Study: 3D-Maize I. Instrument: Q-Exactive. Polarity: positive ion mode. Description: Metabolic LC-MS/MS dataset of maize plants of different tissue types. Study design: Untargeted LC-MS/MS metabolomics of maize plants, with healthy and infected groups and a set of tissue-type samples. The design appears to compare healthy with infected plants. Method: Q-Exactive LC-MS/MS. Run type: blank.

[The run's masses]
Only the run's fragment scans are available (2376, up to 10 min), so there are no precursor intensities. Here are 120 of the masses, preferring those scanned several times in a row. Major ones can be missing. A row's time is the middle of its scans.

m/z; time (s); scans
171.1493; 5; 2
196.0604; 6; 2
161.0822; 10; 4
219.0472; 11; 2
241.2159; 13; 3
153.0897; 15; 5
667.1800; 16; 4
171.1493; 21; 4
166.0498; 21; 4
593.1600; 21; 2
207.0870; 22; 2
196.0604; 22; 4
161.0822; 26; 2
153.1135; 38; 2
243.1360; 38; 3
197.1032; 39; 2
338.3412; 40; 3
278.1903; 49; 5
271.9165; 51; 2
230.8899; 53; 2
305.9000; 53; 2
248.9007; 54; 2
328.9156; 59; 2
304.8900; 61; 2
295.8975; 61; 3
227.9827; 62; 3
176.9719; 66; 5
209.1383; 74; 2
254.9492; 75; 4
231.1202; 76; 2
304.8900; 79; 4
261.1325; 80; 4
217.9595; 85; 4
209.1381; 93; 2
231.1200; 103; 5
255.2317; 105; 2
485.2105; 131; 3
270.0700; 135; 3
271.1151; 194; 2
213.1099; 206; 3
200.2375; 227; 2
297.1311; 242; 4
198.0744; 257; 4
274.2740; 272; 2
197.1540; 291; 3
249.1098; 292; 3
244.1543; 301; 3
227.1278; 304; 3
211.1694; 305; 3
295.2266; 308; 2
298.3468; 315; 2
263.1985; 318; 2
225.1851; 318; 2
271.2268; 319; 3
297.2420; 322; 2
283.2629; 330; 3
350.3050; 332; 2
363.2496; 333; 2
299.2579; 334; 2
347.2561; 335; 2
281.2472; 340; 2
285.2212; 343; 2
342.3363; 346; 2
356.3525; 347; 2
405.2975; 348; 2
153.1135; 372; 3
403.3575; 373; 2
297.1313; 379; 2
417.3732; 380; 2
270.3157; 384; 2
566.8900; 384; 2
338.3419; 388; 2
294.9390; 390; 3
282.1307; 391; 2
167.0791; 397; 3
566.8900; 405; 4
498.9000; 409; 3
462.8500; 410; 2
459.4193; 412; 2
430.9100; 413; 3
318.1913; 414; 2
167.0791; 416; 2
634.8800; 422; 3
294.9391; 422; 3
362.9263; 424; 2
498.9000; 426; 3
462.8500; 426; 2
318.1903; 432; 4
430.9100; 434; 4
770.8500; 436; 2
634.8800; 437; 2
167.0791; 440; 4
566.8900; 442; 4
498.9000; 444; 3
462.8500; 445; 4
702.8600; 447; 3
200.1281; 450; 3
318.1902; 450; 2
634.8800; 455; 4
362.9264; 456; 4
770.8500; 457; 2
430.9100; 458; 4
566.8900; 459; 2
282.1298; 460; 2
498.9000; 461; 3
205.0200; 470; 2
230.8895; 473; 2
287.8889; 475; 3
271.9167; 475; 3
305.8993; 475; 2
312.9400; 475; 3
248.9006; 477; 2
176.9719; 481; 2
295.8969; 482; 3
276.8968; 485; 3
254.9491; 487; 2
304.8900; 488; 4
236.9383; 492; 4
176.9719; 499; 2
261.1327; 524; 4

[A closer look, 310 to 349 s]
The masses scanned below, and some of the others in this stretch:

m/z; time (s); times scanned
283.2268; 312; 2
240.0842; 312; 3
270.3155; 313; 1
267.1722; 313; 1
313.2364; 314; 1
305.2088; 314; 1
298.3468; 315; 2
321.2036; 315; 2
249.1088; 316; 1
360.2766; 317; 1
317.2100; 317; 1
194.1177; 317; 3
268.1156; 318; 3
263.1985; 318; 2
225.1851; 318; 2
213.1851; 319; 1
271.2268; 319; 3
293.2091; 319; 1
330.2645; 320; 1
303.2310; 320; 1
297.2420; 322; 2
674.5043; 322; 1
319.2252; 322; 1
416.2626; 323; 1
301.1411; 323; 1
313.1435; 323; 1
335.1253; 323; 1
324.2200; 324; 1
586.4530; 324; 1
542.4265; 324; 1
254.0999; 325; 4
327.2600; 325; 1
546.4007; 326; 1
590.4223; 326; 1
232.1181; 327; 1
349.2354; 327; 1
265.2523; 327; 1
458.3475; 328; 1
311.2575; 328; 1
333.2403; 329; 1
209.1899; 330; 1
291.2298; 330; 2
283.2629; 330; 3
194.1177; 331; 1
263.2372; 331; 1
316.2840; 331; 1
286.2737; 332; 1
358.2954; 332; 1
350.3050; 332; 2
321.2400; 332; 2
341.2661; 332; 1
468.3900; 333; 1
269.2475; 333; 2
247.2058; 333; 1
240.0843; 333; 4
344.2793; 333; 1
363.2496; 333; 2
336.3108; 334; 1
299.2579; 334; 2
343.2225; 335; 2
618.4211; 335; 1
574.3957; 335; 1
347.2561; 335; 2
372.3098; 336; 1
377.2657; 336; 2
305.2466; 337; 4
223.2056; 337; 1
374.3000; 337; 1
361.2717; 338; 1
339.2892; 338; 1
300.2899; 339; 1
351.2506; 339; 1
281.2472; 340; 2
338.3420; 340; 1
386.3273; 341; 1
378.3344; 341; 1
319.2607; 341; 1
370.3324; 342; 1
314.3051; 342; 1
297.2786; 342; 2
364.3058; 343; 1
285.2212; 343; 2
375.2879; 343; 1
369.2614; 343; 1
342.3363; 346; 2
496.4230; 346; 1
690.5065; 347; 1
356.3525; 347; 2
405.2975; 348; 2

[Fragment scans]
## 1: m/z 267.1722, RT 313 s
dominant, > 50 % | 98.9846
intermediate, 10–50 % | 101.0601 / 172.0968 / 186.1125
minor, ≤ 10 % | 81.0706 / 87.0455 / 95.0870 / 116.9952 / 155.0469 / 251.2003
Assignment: Low-mass fragments fit 101.0601 C5H9O2+. Formula candidates: C12H28O4P+, score 0.38. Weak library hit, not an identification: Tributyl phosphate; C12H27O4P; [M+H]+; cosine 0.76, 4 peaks.

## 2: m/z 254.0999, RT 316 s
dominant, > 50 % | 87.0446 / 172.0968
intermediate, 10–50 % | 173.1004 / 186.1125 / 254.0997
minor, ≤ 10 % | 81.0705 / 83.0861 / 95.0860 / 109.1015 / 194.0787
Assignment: Tentatively 2-[acetyl(2-acetyloxyethyl)amino]ethyl acetate, CC(=O)OCCN(CCOC(C)=O)C(C)=O (C10H17NO5, [M+Na]+). Estimated probability 0.62.
Structure candidates for C10H17NO5 [M+Na]+, most likely first:
2-[acetyl(2-acetyloxyethyl)amino]ethyl acetate, CC(=O)OCCN(CCOC(C)=O)C(C)=O, p=0.62
not listed, p=0.38
Fragment ions:
m/z 81.0705 C6H9+ loss of C4H8NNaO5
m/z 83.0861 C6H11+ loss of C4H6NNaO5
m/z 87.0446 C4H7O2+ loss of C6H10NNaO3
m/z 95.0860 C7H11+ loss of C3H6NNaO5
m/z 109.1015 C8H13+ loss of C2H4NNaO5
m/z 172.0968 C8H14NO3+ loss of C2H3NaO2
m/z 186.1125 C9H16NO3+ loss of CHNaO2
m/z 194.0787 C8H13NNaO3+ loss of C2H4O2
m/z 254.0997 C10H17NNaO5+ (precursor)

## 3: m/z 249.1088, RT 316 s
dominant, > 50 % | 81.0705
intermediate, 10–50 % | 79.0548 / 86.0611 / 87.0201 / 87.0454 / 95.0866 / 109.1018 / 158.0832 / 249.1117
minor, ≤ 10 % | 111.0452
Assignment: Ion formula probably C12H18NaO4+. Estimated probability 0.69.
Structure candidates for C12H18O4 [M+Na]+, most likely first:
2,9-dioxabicyclo[8.2.2]tetradecane-3,8-dione, O=C1CCCCC(=O)OC2CCC(CC2)O1, p=0.05
6-hex-5-ynoxy-6-oxohexanoic acid, C#CCCCCOC(=O)CCCCC(=O)O, p=0.05
not listed, p=0.90
Fragment ions:
m/z 79.0548 C6H7+ loss of C6H11NaO4
m/z 81.0705 C6H9+ loss of C6H9NaO4
m/z 87.0454 C4H7O2+ loss of C8H11NaO2
m/z 95.0866 C7H11+ loss of C5H7NaO4
m/z 109.1018 C8H13+ loss of C4H5NaO4
m/z 111.0452 C6H7O2+ loss of C6H11NaO2
m/z 249.1117 C12H18NaO4+ (precursor)

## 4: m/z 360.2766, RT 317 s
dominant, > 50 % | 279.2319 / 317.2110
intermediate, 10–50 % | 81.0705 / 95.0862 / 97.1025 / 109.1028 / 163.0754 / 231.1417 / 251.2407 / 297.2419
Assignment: Low-mass fragments fit 95.0862 C7H11+, 81.0705 C6H9+.

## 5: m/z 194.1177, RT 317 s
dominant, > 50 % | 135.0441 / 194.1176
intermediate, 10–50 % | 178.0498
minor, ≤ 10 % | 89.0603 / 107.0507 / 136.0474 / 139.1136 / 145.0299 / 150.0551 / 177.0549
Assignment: Likely formula C11H15NO2 ([M+H]+, ion C11H16NO2+). Estimated probability 0.71.
Fragment ions:
m/z 135.0441 C8H7O2+ loss of C3H9N
m/z 150.0551 C8H8NO2+ loss of C3H8
m/z 194.1176 C11H16NO2+ (precursor)

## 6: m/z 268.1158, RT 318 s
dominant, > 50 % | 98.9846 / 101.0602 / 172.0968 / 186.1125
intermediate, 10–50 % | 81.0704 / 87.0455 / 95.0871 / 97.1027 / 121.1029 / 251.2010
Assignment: Ion formula probably C11H19NNaO5+. Estimated probability 0.53.
Fragment ions:
m/z 81.0704 C6H9+ loss of C5H10NNaO5
m/z 101.0602 C5H9O2+ loss of C6H10NNaO3
m/z 172.0968 C8H14NO3+ loss of C3H5NaO2
m/z 186.1125 C9H16NO3+ loss of C2H3NaO2

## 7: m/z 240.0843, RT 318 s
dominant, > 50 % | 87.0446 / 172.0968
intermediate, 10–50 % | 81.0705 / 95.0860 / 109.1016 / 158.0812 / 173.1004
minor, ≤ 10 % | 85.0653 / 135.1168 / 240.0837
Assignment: Ion formula probably C9H15NNaO5+. This ion alone may not settle the call. Estimated probability 0.89.
Fragment ions:
m/z 81.0705 C6H9+ loss of C3H6NNaO5
m/z 85.0653 C5H9O+ loss of C4H6NNaO4
m/z 87.0446 C4H7O2+ loss of C5H8NNaO3
m/z 95.0860 C7H11+ loss of C2H4NNaO5
m/z 109.1016 C8H13+ loss of CH2NNaO5
m/z 158.0812 C7H12NO3+ loss of C2H3NaO2
m/z 172.0968 C8H14NO3+ loss of CHNaO2
m/z 240.0837 C9H15NNaO5+ (precursor)

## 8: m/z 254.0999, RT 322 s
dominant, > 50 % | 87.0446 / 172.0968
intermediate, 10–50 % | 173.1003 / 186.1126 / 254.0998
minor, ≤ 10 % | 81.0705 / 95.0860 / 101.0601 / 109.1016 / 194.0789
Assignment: Tentatively 2-[acetyl(2-acetyloxyethyl)amino]ethyl acetate, CC(=O)OCCN(CCOC(C)=O)C(C)=O (C10H17NO5, [M+Na]+). Estimated probability 0.62.
Structure candidates for C10H17NO5 [M+Na]+, most likely first:
2-[acetyl(2-acetyloxyethyl)amino]ethyl acetate, CC(=O)OCCN(CCOC(C)=O)C(C)=O, p=0.62
not listed, p=0.38
Fragment ions:
m/z 81.0705 C6H9+ loss of C4H8NNaO5
m/z 87.0446 C4H7O2+ loss of C6H10NNaO3
m/z 95.0860 C7H11+ loss of C3H6NNaO5
m/z 101.0601 C5H9O2+ loss of C5H8NNaO3
m/z 109.1016 C8H13+ loss of C2H4NNaO5
m/z 172.0968 C8H14NO3+ loss of C2H3NaO2
m/z 186.1126 C9H16NO3+ loss of CHNaO2
m/z 194.0789 C8H13NNaO3+ loss of C2H4O2
m/z 254.0998 C10H17NNaO5+ (precursor)

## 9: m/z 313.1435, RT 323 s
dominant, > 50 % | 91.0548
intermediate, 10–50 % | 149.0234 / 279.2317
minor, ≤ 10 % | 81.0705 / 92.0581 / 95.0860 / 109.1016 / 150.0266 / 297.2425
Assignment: Benzyl butyl phthalate, CCCCOC(=O)c1ccccc1C(=O)OCc1ccccc1 or a close isomer (C19H20O4, [M+H]+). Estimated probability 0.92.
Fragment ions:
m/z 91.0548 C7H7+
m/z 149.0234 C8H5O3+ loss of C11H16O

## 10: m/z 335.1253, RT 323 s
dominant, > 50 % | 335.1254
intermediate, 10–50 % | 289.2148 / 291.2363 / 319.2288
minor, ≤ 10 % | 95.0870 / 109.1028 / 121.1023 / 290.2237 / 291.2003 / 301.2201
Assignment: Appears at about the same time as scan 9, and the two masses fit one molecule, C19H20O4, as [M+H]+ there and [M+Na]+ here. So this ion is probably C19H20NaO4+.

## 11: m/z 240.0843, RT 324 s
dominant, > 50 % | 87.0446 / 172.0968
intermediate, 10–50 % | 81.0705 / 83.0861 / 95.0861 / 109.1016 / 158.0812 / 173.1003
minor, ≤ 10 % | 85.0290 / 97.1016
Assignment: Ion formula probably C9H15NNaO5+. This ion alone may not settle the call. Estimated probability 0.86.
Fragment ions:
m/z 81.0705 C6H9+ loss of C3H6NNaO5
m/z 83.0861 C6H11+ loss of C3H4NNaO5
m/z 85.0290 C4H5O2+ loss of C5H10NNaO3
m/z 87.0446 C4H7O2+ loss of C5H8NNaO3
m/z 95.0861 C7H11+ loss of C2H4NNaO5
m/z 97.1016 C7H13+ loss of C2H2NNaO5
m/z 109.1016 C8H13+ loss of CH2NNaO5
m/z 158.0812 C7H12NO3+ loss of C2H3NaO2
m/z 172.0968 C8H14NO3+ loss of CHNaO2

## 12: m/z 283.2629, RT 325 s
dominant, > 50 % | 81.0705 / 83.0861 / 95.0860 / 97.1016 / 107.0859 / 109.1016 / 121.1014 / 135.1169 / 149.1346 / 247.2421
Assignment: Likely formula C18H34O2 ([M+H]+, ion C18H35O2+). Estimated probability 0.87. Likely class: Fatty Acyls.
Fragment ions:
m/z 81.0705 C6H9+
m/z 83.0861 C6H11+
m/z 95.0860 C7H11+ loss of C11H24O2
m/z 97.1016 C7H13+ loss of C11H22O2
m/z 107.0859 C8H11+
m/z 109.1016 C8H13+ loss of C10H22O2
m/z 121.1014 C9H13+
m/z 135.1169 C10H15+
m/z 247.2421 C18H31+ loss of 2 H2O

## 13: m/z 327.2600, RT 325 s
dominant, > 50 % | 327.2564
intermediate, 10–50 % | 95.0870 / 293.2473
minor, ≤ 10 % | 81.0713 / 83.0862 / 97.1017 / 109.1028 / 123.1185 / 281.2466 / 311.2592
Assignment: Low-mass fragments fit 97.1017 C7H13+, 83.0862 C6H11+.

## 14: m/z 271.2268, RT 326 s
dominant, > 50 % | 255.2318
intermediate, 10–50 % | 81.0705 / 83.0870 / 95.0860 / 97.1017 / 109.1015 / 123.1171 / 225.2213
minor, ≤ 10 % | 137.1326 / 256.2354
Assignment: Likely formula C16H30O3 ([M+H]+, ion C16H31O3+).

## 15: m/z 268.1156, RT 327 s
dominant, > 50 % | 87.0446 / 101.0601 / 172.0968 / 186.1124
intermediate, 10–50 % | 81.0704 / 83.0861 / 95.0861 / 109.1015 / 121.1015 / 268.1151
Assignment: Low-mass fragments fit 109.1015 C8H13+, 101.0601 C5H9O2+, 95.0861 C7H11+, 87.0446 C4H7O2+, 83.0861 C6H11+, 81.0704 C6H9+.

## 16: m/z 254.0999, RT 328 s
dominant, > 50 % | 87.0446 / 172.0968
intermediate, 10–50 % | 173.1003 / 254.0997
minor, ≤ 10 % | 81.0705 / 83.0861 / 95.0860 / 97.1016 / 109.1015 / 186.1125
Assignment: Tentatively 2-[acetyl(2-acetyloxyethyl)amino]ethyl acetate, CC(=O)OCCN(CCOC(C)=O)C(C)=O (C10H17NO5, [M+Na]+). Estimated probability 0.61.
Structure candidates for C10H17NO5 [M+Na]+, most likely first:
2-[acetyl(2-acetyloxyethyl)amino]ethyl acetate, CC(=O)OCCN(CCOC(C)=O)C(C)=O, p=0.61
not listed, p=0.39
Fragment ions:
m/z 81.0705 C6H9+ loss of C4H8NNaO5
m/z 83.0861 C6H11+ loss of C4H6NNaO5
m/z 87.0446 C4H7O2+ loss of C6H10NNaO3
m/z 95.0860 C7H11+ loss of C3H6NNaO5
m/z 97.1016 C7H13+ loss of C3H4NNaO5
m/z 109.1015 C8H13+ loss of C2H4NNaO5
m/z 172.0968 C8H14NO3+ loss of C2H3NaO2
m/z 186.1125 C9H16NO3+ loss of CHNaO2
m/z 254.0997 C10H17NNaO5+ (precursor)

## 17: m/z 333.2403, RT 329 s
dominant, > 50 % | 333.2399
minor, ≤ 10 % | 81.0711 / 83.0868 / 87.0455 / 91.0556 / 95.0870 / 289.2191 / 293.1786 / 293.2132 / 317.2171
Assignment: Ion formula probably C19H34NaO3+. This ion alone may not settle the call.

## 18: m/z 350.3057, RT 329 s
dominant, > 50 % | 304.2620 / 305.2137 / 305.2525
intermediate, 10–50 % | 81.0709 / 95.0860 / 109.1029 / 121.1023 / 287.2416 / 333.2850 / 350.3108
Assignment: Composition C22H40NO2+; not identified further.

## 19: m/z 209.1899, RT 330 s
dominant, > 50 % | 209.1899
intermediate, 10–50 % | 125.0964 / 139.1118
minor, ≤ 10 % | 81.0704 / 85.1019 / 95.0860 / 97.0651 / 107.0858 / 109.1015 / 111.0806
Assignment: Composition C14H25O+; not identified further. Estimated probability 1.00.
Fragment ions:
m/z 81.0704 C6H9+ loss of C8H16O
m/z 85.1019 C6H13+ loss of C8H12O
m/z 95.0860 C7H11+ loss of C7H14O
m/z 97.0651 C6H9O+ loss of C8H16
m/z 107.0858 C8H11+ loss of C6H14O
m/z 109.1015 C8H13+ loss of C6H12O
m/z 111.0806 C7H11O+ loss of C7H14
m/z 125.0964 C8H13O+ loss of C6H12
m/z 139.1118 C9H15O+ loss of C5H10
m/z 209.1899 C14H25O+ (precursor)

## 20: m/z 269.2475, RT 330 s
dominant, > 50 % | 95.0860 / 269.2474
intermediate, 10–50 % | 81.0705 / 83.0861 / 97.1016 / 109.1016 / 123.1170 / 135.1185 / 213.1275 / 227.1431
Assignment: Composition C17H33O2+; not identified further. Estimated probability 1.00.
Fragment ions:
m/z 81.0705 C6H9+ loss of C11H24O2
m/z 83.0861 C6H11+ loss of C11H22O2
m/z 95.0860 C7H11+ loss of C10H22O2
m/z 97.1016 C7H13+ loss of C10H20O2
m/z 109.1016 C8H13+ loss of C9H20O2
m/z 123.1170 C9H15+ loss of C8H18O2
m/z 269.2474 C17H33O2+ (precursor)

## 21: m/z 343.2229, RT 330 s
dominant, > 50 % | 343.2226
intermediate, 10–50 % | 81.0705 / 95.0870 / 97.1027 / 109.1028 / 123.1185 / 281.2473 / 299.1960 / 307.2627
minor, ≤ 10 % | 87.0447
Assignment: Low-mass fragments fit 87.0447 C4H7O2+, 81.0705 C6H9+.

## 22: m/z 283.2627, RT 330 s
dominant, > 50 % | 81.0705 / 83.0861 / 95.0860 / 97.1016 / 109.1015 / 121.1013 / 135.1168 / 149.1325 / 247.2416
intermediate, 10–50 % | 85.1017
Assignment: [M+H]+ of C18H34O2. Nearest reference: FA 18:1; the fit is partial.
Fragment ions:
m/z 81.0705 C6H9+
m/z 83.0861 C6H11+
m/z 85.1017 C6H13+ loss of C12H22O2
m/z 95.0860 C7H11+ loss of C11H24O2
m/z 97.1016 C7H13+ loss of C11H22O2
m/z 109.1015 C8H13+ loss of C10H22O2
m/z 121.1013 C9H13+
m/z 135.1168 C10H15+
m/z 149.1325 C11H17+

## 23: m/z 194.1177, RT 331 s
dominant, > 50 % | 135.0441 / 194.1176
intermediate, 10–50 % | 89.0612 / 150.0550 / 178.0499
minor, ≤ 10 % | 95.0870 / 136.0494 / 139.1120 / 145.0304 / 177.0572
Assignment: Ion formula probably C11H16NO2+. Estimated probability 0.52.
Fragment ions:
m/z 135.0441 C8H7O2+ loss of C3H9N
m/z 139.1120 C9H15O+ loss of C2HNO
m/z 150.0550 C8H8NO2+ loss of C3H8
m/z 194.1176 C11H16NO2+ (precursor)

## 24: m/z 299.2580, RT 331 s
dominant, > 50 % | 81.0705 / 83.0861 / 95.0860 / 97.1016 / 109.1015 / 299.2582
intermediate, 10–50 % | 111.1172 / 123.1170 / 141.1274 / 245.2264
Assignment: Composition C18H35O3+; not identified further. Estimated probability 1.00.
Fragment ions:
m/z 81.0705 C6H9+
m/z 83.0861 C6H11+
m/z 95.0860 C7H11+
m/z 97.1016 C7H13+
m/z 109.1015 C8H13+ loss of C10H22O3
m/z 111.1172 C8H15+ loss of C10H20O3
m/z 123.1170 C9H15+ loss of C9H20O3
m/z 141.1274 C9H17O+ loss of C9H18O2
m/z 245.2264 C18H29+ loss of 3 H2O
m/z 299.2582 C18H35O3+ (precursor)

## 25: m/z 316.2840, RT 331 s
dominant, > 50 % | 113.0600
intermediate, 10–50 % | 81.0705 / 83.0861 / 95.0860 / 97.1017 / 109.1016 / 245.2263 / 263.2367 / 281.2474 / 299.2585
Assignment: Likely formula C18H34O3 ([M+NH4]+, ion C18H38NO3+). Estimated probability 0.92.
Structure candidates for C18H34O3 [M+NH4]+, most likely first:
CCCCCCCCCCCCOC(=O)CCCC(C)=O (in silico), p=0.07
12-Oxooctadecanoic acid, CCCCCCC(=O)CCCCCCCCCCC(=O)O, p=0.04
not listed, p=0.89
Fragment ions:
m/z 81.0705 C6H9+
m/z 83.0861 C6H11+
m/z 95.0860 C7H11+
m/z 97.1017 C7H13+
m/z 109.1016 C8H13+
m/z 113.0600 C6H9O2+
m/z 299.2585 C18H35O3+ loss of NH3

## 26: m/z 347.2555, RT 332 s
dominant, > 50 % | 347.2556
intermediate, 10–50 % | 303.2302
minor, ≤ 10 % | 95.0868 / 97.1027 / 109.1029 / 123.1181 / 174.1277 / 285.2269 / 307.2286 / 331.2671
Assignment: Low-mass fragments fit 123.1181 C9H15+.

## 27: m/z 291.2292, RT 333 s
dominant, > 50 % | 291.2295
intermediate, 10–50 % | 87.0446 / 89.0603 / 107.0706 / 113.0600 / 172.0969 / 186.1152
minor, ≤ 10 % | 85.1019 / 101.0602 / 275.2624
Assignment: Low-mass fragments fit 107.0706 C4H11O3+, 101.0602 C5H9O2+, 89.0603 C4H9O2+, 87.0446 C4H7O2+, 85.1019 C6H13+. Often a marker: 89.0603 (polyethylene glycol unit); isomers are possible.

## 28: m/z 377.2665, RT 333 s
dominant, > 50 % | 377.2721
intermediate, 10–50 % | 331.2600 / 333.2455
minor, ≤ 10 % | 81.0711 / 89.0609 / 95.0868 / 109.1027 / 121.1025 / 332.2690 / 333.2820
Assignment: Low-mass fragments fit 121.1025 C9H13+, 95.0868 C7H11+.

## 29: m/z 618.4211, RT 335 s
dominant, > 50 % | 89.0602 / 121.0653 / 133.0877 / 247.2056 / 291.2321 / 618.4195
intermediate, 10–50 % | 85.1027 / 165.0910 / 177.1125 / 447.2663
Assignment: Low-mass fragments fit 121.0653 C8H9O+, 89.0602 C4H9O2+. Often a marker: 89.0602 (polyethylene glycol unit); isomers are possible.

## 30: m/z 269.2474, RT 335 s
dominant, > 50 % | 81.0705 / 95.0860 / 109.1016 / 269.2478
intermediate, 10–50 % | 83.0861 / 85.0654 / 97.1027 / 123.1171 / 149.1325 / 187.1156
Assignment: Likely formula C17H32O2 ([M+H]+, ion C17H33O2+). Estimated probability 0.80.
Fragment ions:
m/z 81.0705 C6H9+ loss of C11H24O2
m/z 83.0861 C6H11+ loss of C11H22O2
m/z 85.0654 C5H9O+ loss of C12H24O
m/z 95.0860 C7H11+ loss of C10H22O2
m/z 109.1016 C8H13+ loss of C9H20O2
m/z 123.1171 C9H15+ loss of C8H18O2
m/z 269.2478 C17H33O2+ (precursor)

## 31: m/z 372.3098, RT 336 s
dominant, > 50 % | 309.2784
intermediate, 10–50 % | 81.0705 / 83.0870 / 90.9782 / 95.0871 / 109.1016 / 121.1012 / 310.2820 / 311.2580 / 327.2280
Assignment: Low-mass fragments fit 121.1012 C9H13+, 109.1016 C8H13+, 81.0705 C6H9+.

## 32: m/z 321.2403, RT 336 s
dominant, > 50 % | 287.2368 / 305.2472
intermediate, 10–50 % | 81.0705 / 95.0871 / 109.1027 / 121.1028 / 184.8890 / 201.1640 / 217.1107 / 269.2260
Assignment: Comes out with scan 25, and the two masses fit one molecule, C18H34O3, as [M+NH4]+ there and [M+Na]+ here. Without that clue: Low-mass fragments fit 81.0705 C6H9+.

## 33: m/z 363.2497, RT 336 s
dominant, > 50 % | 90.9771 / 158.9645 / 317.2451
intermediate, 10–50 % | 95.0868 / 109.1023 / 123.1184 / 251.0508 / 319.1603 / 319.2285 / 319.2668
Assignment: Neutral losses: CH2O2 to 317.2451. Low-mass fragments fit 109.1023 C8H13+.

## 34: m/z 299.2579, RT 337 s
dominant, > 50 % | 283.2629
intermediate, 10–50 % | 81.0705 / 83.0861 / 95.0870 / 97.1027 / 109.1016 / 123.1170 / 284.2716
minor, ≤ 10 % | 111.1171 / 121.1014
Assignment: Elutes with scan 25, and together they fit one molecule, C18H34O3, as [M+NH4]+ there and [M+H]+ here. So this ion is probably C18H35O3+.

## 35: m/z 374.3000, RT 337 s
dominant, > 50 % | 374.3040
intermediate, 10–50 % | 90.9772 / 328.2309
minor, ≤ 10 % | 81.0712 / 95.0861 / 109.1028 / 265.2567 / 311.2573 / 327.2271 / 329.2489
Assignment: Low-mass fragments fit 95.0861 C7H11+.

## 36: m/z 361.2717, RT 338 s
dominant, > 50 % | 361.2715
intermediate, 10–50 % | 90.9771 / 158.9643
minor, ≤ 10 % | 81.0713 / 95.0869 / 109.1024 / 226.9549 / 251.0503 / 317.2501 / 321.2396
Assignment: Ion formula probably C21H38NaO3+. This ion alone may not settle the call.

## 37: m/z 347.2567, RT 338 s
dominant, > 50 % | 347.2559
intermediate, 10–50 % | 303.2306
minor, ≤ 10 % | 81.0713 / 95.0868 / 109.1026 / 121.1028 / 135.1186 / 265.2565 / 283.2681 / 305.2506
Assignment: Unknown.

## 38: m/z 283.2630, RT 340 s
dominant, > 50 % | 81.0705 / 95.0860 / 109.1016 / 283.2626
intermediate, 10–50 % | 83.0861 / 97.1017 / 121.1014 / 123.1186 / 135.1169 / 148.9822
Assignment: Formula candidates: C18H35O2+, score 0.90. If right, neutral C18H34O2, [M+H]+. Under C18H35O2+: fragment formulas: 135.1169 C10H15+, 121.1014 C9H13+, 109.1016 C8H13+, 97.1017 C7H13+, 95.0860 C7H11+, 83.0861 C6H11+, 81.0705 C6H9+.

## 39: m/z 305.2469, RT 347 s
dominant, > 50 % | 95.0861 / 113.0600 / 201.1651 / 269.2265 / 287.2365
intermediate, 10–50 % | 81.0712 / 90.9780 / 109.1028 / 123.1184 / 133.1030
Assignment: Neutral losses: 2 H2O to 269.2265. Low-mass fragments fit 95.0861 C7H11+.

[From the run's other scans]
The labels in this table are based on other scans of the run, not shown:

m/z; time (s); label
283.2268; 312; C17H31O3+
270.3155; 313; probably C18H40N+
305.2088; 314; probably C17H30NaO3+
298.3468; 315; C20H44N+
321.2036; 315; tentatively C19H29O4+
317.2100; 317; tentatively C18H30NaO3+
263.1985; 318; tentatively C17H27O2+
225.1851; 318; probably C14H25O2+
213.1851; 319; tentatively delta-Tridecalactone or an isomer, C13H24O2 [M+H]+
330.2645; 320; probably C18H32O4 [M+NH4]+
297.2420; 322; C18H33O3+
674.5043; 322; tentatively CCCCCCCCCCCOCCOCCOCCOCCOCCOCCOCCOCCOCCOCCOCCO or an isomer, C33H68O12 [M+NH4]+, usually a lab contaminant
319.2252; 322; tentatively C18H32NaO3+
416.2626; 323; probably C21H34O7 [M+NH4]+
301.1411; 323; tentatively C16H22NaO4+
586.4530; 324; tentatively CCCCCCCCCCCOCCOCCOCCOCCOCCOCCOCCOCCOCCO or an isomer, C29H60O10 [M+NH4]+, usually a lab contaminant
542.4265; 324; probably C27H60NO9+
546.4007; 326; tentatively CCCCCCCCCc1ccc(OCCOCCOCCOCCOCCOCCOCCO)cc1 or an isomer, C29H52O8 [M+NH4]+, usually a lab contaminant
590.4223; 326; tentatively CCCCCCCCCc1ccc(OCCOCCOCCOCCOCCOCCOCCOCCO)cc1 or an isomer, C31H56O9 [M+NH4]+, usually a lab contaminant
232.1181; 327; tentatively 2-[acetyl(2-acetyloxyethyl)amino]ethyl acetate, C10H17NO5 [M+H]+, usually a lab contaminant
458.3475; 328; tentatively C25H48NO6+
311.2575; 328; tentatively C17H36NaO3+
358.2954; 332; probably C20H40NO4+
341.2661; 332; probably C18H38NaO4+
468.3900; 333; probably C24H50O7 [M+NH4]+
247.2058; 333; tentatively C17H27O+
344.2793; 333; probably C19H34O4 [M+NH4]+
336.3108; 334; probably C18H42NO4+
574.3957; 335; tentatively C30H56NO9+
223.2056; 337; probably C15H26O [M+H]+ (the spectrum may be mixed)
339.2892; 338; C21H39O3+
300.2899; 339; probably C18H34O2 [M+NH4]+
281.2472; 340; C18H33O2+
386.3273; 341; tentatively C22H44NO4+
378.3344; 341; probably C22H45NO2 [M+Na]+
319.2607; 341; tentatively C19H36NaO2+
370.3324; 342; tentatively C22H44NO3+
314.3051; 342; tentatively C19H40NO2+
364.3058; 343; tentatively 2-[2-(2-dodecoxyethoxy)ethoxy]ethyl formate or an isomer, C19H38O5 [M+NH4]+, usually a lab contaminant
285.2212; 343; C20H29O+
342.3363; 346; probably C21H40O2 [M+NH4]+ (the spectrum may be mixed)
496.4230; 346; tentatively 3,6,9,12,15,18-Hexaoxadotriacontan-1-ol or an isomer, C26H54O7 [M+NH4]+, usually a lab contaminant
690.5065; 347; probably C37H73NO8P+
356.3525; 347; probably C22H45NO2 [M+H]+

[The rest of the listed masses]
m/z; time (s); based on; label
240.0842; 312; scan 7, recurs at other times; tentatively C9H15NNaO5+ (perhaps background, or a peak's tail)
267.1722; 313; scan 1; unknown
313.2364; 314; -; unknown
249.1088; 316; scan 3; tentatively C12H18NaO4+
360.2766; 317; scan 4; unknown
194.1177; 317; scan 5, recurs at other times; probably C11H15NO2 [M+H]+ (perhaps background, or a peak's tail)
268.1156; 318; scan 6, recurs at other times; tentatively C11H19NNaO5+ (perhaps background, or a peak's tail)
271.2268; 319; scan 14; probably C16H30O3 [M+H]+
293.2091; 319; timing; probably [M+Na]+ of the molecule that gives 271.2268 (C16H30O3)
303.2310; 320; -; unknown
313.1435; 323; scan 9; Benzyl butyl phthalate or an isomer, C19H20O4 [M+H]+, usually a lab contaminant
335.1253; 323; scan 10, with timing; probably [M+Na]+ of the molecule that gives 313.1435 (Benzyl butyl phthalate or an isomer), usually a lab contaminant
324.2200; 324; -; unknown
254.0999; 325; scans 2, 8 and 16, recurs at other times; tentatively 2-[acetyl(2-acetyloxyethyl)amino]ethyl acetate, C10H17NO5 [M+Na]+, usually a lab contaminant (perhaps background, or a peak's tail)
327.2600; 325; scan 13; unknown
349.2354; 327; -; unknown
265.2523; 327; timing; probably [M+H-H2O]+ of the molecule that gives 283.2629 (tentatively FA 18:1 or an isomer)
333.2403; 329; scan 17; tentatively C19H34NaO3+
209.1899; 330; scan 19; C14H25O+
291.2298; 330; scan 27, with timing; probably [M+Na]+ of the molecule that gives 269.2475 (C17H32O2)
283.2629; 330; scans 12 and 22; tentatively FA 18:1 or an isomer, C18H34O2 [M+H]+
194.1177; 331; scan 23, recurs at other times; tentatively C11H16NO2+ (perhaps background, or a peak's tail)
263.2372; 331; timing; probably [M+H-2H2O]+ of the molecule that gives 316.2840 (C18H34O3)
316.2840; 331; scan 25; probably C18H34O3 [M+NH4]+
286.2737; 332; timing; probably [M+NH4]+ of the molecule that gives 269.2475 (C17H32O2)
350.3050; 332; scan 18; probably C22H40NO2+
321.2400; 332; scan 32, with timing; probably [M+Na]+ of the molecule that gives 316.2840 (C18H34O3)
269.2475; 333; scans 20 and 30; probably C17H32O2 [M+H]+
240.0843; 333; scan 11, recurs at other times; tentatively C9H15NNaO5+ (perhaps background, or a peak's tail)
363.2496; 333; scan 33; unknown
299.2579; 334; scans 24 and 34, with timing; probably [M+H]+ of the molecule that gives 316.2840 (C18H34O3)
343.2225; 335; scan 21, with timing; probably [M+2Na-H]+ of the molecule that gives 316.2840 (C18H34O3)
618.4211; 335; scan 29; unknown
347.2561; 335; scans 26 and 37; unknown
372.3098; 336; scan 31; unknown
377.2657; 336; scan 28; unknown
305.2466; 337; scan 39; unknown
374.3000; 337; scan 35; unknown
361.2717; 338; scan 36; tentatively C21H38NaO3+
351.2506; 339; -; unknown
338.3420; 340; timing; probably [M+H-H2O]+ of the molecule that gives 378.3344 (C22H45NO2)
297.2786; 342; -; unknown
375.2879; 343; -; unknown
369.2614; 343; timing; probably [M+Na]+ of the molecule that gives 364.3058 (tentatively 2-[2-(2-dodecoxyethoxy)ethoxy]ethyl formate or an isomer), usually a lab contaminant
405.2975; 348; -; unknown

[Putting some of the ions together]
- At 319 s, 2 masses probably come from one molecule, C16H30O3: 271.2268 [M+H]+ and 293.2091 [M+Na]+.
- At 323 s, 2 masses probably come from one molecule, Benzyl butyl phthalate or an isomer (C19H20O4), usually a lab contaminant: 313.1435 [M+H]+ and 335.1253 [M+Na]+.
- At 330 s, 2 masses probably come from one molecule, tentatively FA 18:1 or an isomer (C18H34O2): 283.2629 [M+H]+ and 265.2523 [M+H-H2O]+.
- At 331 s, 5 masses probably come from one molecule, C18H34O3: 316.2840 [M+NH4]+, 299.2579 [M+H]+, 321.2400 [M+Na]+, 263.2372 [M+H-2H2O]+ and 343.2225 [M+2Na-H]+.
- At 333 s, 3 masses probably come from one molecule, C17H32O2: 269.2475 [M+H]+, 291.2298 [M+Na]+ and 286.2737 [M+NH4]+.
- At 341 s, 2 masses probably come from one molecule, C22H45NO2: 378.3344 [M+Na]+ and 338.3420 [M+H-H2O]+.
- At 343 s, 2 masses probably come from one molecule, tentatively 2-[2-(2-dodecoxyethoxy)ethoxy]ethyl formate or an isomer (C19H38O5), usually a lab contaminant: 364.3058 [M+NH4]+ and 369.2614 [M+Na]+.